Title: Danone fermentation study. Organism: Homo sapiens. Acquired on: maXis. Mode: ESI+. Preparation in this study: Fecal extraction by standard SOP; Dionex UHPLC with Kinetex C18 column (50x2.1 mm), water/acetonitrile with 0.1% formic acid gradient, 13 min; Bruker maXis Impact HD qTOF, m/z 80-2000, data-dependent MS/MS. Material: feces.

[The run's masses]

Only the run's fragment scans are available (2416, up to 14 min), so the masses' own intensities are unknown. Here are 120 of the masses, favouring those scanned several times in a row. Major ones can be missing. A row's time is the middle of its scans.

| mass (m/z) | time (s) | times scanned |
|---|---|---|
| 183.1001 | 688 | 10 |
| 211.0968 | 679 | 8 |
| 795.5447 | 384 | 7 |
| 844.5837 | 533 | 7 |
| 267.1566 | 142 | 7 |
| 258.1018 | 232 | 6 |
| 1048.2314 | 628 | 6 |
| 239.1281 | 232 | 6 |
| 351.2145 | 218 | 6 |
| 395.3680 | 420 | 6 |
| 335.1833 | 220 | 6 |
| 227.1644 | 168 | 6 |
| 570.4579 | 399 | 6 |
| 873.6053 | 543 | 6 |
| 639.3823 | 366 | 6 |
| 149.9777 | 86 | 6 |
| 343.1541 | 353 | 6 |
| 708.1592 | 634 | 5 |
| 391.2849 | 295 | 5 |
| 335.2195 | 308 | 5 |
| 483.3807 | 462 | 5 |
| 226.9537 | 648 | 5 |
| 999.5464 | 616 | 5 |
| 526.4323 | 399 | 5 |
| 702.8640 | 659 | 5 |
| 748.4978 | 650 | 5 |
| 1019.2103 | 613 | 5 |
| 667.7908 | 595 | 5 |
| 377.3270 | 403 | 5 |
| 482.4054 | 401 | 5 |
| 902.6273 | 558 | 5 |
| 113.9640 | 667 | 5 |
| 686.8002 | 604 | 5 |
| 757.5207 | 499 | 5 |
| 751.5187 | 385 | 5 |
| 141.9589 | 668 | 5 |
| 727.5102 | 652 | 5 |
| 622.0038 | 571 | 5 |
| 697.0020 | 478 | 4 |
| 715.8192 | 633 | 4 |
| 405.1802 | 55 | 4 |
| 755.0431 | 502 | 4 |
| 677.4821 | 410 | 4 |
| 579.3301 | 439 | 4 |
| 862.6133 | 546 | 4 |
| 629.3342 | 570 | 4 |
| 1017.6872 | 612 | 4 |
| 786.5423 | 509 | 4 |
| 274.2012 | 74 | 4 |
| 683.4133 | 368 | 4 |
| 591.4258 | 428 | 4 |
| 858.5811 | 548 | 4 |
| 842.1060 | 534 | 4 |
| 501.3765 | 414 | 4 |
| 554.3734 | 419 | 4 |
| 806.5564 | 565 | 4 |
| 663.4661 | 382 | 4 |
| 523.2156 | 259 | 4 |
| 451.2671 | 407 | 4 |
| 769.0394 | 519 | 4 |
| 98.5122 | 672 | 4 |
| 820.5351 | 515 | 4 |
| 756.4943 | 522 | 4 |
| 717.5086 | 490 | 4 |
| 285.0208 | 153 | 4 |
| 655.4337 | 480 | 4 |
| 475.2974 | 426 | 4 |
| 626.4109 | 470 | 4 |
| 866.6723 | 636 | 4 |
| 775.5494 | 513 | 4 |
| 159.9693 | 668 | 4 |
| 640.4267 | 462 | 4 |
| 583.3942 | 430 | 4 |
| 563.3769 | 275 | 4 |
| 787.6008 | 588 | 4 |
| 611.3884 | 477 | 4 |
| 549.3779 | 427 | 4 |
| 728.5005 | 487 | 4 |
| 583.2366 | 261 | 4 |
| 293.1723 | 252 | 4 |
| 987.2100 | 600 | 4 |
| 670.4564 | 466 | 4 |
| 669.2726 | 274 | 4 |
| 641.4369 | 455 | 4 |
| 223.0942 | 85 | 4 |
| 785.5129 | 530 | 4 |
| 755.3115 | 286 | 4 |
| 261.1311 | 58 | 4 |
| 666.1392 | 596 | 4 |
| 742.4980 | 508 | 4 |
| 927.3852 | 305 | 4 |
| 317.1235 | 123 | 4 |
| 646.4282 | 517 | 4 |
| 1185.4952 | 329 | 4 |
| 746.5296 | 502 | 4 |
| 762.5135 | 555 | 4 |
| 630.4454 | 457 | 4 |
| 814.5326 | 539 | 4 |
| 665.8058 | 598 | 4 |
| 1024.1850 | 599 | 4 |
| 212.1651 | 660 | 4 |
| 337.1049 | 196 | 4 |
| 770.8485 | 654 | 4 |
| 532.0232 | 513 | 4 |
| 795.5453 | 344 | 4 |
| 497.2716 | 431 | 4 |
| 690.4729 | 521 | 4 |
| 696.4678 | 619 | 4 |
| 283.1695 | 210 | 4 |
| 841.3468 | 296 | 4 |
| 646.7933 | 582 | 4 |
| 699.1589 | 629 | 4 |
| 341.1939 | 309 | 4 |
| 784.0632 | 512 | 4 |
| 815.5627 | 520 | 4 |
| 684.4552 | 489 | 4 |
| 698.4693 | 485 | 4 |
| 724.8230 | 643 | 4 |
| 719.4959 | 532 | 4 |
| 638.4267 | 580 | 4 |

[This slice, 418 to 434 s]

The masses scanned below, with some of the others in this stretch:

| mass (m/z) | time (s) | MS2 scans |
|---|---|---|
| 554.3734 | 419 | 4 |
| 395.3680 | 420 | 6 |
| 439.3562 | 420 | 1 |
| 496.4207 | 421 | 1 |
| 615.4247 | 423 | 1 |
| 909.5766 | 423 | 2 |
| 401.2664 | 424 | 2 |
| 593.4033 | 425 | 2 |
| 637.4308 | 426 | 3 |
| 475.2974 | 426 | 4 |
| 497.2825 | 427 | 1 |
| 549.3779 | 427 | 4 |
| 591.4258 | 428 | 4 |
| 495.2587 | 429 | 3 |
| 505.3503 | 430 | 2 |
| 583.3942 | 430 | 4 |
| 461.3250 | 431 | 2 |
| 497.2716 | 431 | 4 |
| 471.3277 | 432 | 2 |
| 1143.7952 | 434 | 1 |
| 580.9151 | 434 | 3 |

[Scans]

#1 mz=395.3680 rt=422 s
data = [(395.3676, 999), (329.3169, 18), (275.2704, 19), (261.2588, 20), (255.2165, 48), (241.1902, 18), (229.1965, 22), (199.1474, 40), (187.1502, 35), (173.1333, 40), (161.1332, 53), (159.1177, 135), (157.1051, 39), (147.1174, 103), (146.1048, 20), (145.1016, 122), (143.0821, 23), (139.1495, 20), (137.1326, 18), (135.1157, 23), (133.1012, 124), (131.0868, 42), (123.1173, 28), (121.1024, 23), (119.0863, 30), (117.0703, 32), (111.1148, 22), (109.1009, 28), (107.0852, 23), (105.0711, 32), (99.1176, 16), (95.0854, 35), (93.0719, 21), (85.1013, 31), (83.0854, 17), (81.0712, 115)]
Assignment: Ion formula probably C29H47+.

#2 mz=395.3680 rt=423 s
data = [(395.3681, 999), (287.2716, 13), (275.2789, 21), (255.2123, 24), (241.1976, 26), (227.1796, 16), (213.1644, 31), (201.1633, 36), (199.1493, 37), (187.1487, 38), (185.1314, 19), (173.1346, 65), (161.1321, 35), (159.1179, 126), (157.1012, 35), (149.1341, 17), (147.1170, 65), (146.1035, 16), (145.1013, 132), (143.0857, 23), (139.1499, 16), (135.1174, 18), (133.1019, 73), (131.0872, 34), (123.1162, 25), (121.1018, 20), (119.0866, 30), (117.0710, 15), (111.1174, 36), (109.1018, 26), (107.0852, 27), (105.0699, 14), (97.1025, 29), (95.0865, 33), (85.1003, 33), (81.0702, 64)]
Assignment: Ion formula probably C29H47+. Class: Steroids and steroid derivatives.
Chance of each structure:
- Ikshusterol, CCC(CCC(C)C1CCC2C3C(O)C=C4CC(O)CCC4(C)C3CCC12C)C(C)C as [M+H-2H2O]+ (0.19)
- Stigmast-4-ene-3,6-diol, CCC(CCC(C)C1CCC2C3CC(O)C4=CC(O)CCC4(C)C3CCC12C)C(C)C as [M+H-2H2O]+ (0.04)
- CCC(CCC(C)C1CCC2C3C=CC4=CC=CCC4(C)C3CCC12C)C(C)C as [M+H]+ (0.04)
- not listed (0.73)
Peaks:
- 81.0702 C6H9+
- 85.1003 C6H13+
- 105.0699 C8H9+
- 107.0852 C8H11+
- 109.1018 C8H13+
- 111.1174 C8H15+
- 121.1018 C9H13+
- 123.1162 C9H15+
- 133.1019 C10H13+
- 135.1174 C10H15+
- 143.0857 C11H11+
- 145.1013 C11H13+
- 147.1170 C11H15+
- 157.1012 C12H13+
- 161.1321 C12H17+
- 185.1314 C14H17+
- 187.1487 C14H19+
- 201.1633 C15H21+
- 213.1644 C16H21+
- 227.1796 C17H23+
- 287.2716 C21H35+
- 395.3681 C29H47+ (precursor)

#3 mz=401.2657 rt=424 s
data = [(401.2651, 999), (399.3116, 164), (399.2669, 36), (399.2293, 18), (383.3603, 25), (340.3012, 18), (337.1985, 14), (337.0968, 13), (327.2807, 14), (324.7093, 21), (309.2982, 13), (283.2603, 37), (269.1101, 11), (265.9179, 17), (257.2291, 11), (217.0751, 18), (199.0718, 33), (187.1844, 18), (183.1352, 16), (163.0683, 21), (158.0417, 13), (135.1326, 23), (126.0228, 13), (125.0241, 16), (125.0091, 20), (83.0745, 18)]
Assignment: Ion formula probably C23H38NaO4+. This ion alone may not settle the call.

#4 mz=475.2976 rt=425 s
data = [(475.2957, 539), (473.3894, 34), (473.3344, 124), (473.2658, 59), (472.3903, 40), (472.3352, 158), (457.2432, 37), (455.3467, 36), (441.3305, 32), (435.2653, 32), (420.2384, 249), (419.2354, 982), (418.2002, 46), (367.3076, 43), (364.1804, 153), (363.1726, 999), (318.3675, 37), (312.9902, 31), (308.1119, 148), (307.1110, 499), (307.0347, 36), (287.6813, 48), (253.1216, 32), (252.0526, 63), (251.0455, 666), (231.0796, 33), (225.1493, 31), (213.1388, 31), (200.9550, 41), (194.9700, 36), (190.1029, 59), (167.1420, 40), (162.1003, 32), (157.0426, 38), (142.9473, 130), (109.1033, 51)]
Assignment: Ion formula probably C28H44O4P+. This scan alone may not settle the call.
Chance of each structure for C28H43O4P [M+H]+:
- CC(C)(C)CC(C)(C)c1ccc(OP(=O)(O)Oc2ccc(C(C)(C)CC(C)(C)C)cc2)cc1 (0.14)
- bis(2,4-ditert-butylphenyl) hydrogen phosphate, CC(C)(C)c1ccc(OP(=O)(O)Oc2ccc(C(C)(C)C)cc2C(C)(C)C)c(C(C)(C)C)c1 (0.05)
- bis(4-octylphenyl) hydrogen phosphate, CCCCCCCCc1ccc(OP(=O)(O)Oc2ccc(CCCCCCCC)cc2)cc1 (0.03)
- not listed (0.78)
Peaks:
- 167.1420 C11H19O+
- 251.0455 C12H12O4P+
- 363.1726 C20H28O4P+
- 364.1804 C20H29O4P+•
- 419.2354 C24H36O4P+ (C4H8 lost)
- 475.2957 C28H44O4P+ (precursor)

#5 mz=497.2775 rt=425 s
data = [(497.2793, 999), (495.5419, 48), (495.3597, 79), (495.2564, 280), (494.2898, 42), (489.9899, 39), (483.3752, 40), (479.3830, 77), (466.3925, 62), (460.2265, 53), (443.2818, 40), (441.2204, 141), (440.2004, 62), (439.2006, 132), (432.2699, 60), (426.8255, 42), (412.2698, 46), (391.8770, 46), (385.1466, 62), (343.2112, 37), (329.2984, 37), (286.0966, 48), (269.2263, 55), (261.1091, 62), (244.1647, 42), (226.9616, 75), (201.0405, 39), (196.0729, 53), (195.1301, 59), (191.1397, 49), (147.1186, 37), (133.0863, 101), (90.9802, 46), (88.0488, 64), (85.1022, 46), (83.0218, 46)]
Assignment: Ion formula probably C28H43NaO4P+. This ion alone may not settle the call.

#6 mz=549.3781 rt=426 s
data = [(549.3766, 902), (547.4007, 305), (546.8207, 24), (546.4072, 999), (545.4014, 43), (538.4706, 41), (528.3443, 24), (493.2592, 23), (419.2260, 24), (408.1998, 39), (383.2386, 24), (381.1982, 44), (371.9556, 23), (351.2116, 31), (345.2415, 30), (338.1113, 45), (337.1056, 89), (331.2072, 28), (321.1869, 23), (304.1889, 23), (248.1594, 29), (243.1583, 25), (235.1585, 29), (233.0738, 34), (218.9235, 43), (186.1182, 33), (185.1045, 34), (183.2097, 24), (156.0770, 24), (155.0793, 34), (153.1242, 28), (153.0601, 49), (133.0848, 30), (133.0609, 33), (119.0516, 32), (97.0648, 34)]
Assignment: Ion formula probably C32H53O7+. This scan alone may not settle the call. Some main peaks are unassigned, so the spectrum may be mixed.

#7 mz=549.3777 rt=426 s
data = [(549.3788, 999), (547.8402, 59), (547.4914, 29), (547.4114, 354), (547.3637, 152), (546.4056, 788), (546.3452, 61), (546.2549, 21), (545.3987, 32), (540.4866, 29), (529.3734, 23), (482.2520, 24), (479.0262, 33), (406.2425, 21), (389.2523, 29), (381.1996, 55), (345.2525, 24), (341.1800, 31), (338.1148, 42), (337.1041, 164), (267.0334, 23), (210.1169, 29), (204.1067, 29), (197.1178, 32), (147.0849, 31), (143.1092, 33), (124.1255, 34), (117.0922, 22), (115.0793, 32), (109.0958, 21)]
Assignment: Ion formula probably C32H53O7+. This scan alone may not settle the call. Some main peaks are unassigned, so the spectrum may be mixed.

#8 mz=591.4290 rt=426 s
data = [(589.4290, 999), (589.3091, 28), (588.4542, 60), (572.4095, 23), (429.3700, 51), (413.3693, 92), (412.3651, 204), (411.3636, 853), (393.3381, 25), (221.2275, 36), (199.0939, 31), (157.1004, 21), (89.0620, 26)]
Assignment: Ion formula probably C35H59O7+.

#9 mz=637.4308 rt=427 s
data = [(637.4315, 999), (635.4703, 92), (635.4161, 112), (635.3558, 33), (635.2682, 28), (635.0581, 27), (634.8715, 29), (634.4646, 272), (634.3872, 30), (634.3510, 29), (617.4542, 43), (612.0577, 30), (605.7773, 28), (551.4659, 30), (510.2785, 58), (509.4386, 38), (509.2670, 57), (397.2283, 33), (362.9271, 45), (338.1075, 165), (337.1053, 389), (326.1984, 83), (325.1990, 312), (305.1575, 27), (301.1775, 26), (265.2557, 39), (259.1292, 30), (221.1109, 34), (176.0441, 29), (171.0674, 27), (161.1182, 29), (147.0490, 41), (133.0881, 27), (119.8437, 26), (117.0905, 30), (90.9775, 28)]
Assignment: Ion formula probably C36H61O9+.

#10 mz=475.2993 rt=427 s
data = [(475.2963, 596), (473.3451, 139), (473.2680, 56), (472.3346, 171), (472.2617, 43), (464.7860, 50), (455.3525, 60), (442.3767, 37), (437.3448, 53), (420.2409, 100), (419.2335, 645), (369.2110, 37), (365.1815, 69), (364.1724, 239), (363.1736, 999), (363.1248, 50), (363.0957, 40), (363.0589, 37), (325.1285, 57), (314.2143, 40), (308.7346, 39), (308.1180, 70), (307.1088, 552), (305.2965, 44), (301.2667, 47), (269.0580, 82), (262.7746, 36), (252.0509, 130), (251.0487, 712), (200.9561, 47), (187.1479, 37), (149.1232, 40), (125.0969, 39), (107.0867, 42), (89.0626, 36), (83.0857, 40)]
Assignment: Tentatively bis(2,4-ditert-butylphenyl) hydrogen phosphate, CC(C)(C)c1ccc(OP(=O)(O)Oc2ccc(C(C)(C)C)cc2C(C)(C)C)c(C(C)(C)C)c1 (C28H43O4P, [M+H]+). Class: Organic phosphoric acids and derivatives.
Chance of each structure for C28H43O4P [M+H]+:
- bis(2,4-ditert-butylphenyl) hydrogen phosphate, CC(C)(C)c1ccc(OP(=O)(O)Oc2ccc(C(C)(C)C)cc2C(C)(C)C)c(C(C)(C)C)c1 (0.52)
- not listed (0.48)
Peaks:
- 83.0857 C6H11+
- 307.1088 C16H20O4P+
- 363.1736 C20H28O4P+
- 419.2335 C24H36O4P+ (C4H8 lost)
- 420.2409 C24H37O4P+•
- 475.2963 C28H44O4P+ (precursor)

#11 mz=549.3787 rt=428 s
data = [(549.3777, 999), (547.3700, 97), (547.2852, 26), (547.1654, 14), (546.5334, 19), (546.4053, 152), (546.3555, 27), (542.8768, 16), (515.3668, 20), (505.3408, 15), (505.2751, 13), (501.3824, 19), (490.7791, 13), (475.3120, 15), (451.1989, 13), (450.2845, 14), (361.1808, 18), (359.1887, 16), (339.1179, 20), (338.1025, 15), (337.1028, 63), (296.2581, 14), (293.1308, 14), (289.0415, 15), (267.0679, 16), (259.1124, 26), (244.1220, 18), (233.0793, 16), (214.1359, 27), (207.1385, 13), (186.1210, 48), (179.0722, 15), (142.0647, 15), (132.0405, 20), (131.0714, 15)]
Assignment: Ion formula probably C32H53O7+.

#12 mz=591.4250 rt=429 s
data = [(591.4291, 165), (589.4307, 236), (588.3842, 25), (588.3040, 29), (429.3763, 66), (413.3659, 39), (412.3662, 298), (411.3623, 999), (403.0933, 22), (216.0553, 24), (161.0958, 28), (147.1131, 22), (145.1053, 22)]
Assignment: C35H59O7+; most likely C35H58O7 as [M+H]+. No structure assigned.
Chance of each structure for C35H58O7 [M+H]+:
- CCC(CCC(C)C1CCC2C3C(=O)C=C4CC(OC5OC(CO)C(O)C(O)C5O)CCC4(C)C3CCC12C)C(C)C (0.47)
- not listed (0.53)
Peaks:
- 411.3623 C29H47O+
- 591.4291 C35H59O7+ (precursor)

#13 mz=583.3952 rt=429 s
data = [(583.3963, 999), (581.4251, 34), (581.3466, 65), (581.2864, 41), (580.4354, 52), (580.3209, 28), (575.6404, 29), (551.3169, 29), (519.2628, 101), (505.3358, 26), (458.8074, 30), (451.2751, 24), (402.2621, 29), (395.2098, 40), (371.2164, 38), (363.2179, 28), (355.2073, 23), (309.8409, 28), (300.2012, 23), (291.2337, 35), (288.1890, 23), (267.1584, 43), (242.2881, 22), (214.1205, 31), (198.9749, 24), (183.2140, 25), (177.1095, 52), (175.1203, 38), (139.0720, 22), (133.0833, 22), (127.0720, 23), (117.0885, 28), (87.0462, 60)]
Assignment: Ion formula probably C34H56NaO6+. This ion alone may not settle the call.

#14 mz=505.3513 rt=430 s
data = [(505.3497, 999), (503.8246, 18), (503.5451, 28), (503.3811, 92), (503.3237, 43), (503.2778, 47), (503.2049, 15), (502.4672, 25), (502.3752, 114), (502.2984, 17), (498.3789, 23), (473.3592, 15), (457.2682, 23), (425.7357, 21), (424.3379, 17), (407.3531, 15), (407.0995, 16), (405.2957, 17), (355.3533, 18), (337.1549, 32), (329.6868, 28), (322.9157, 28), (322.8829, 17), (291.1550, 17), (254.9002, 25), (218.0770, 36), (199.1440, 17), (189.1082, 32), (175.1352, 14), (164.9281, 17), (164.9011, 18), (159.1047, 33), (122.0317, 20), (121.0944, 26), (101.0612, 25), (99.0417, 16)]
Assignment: Ion formula probably C30H49O6+. This scan alone may not settle the call.

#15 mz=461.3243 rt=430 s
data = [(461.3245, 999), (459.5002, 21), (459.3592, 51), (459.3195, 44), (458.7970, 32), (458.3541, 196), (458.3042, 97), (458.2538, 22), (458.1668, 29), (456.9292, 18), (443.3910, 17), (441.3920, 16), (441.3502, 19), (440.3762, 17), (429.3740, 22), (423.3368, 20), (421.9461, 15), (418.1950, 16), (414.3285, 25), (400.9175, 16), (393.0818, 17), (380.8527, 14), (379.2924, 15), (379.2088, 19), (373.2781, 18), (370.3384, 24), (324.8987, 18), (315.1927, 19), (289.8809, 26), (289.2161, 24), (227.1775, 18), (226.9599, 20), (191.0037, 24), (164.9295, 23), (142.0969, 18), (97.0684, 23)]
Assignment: Ion formula probably C28H45O5+. This scan alone may not settle the call.

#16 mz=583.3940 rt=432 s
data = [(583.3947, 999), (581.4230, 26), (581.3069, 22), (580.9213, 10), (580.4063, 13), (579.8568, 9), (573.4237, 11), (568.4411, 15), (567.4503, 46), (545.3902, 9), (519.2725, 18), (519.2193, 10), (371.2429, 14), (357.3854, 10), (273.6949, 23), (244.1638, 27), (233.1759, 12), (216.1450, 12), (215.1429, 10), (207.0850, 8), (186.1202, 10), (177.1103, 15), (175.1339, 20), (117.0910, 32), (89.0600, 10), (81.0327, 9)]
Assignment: Ion formula probably C34H56NaO6+. This ion alone may not settle the call.

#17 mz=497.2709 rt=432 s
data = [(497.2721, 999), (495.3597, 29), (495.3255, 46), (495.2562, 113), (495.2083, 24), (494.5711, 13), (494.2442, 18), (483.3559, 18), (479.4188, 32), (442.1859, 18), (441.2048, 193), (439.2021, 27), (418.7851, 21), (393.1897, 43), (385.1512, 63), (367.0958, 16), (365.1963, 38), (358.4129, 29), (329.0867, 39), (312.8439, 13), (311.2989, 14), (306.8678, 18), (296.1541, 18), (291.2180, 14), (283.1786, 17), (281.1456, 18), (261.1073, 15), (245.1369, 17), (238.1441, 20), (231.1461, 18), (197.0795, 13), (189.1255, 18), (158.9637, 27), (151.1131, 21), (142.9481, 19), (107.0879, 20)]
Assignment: Ion formula probably C28H42NaO4S+. This scan alone may not settle the call.

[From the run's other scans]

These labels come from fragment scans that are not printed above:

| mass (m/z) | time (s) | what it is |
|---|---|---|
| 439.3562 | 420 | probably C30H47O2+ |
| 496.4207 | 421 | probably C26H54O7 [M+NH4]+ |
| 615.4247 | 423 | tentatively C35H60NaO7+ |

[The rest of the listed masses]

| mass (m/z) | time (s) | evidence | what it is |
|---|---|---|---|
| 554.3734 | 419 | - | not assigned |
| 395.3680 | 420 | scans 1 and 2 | tentatively C29H47+ |
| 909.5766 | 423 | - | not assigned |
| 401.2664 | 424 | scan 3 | tentatively C23H38NaO4+ |
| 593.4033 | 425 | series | probably an ethoxylated polymer, one of a series with steps of C2H4O |
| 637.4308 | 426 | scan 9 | tentatively C36H61O9+, in a PEG-type series, so probably a contaminant |
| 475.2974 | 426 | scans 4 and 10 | tentatively bis(2,4-ditert-butylphenyl) hydrogen phosphate, C28H43O4P [M+H]+, usually a lab contaminant |
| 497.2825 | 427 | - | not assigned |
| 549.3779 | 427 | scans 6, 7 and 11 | tentatively C32H53O7+ (the spectrum may be mixed), in a PEG-type series, so probably a contaminant |
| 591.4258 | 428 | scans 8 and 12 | probably C35H58O7 [M+H]+ |
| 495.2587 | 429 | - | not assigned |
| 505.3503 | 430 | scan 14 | tentatively C30H49O6+, in a PEG-type series, so probably a contaminant |
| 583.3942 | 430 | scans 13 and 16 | tentatively C34H56NaO6+ |
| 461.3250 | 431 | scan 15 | tentatively C28H45O5+, in a PEG-type series, so probably a contaminant |
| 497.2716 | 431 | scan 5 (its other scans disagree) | tentatively C28H43NaO4P+ |
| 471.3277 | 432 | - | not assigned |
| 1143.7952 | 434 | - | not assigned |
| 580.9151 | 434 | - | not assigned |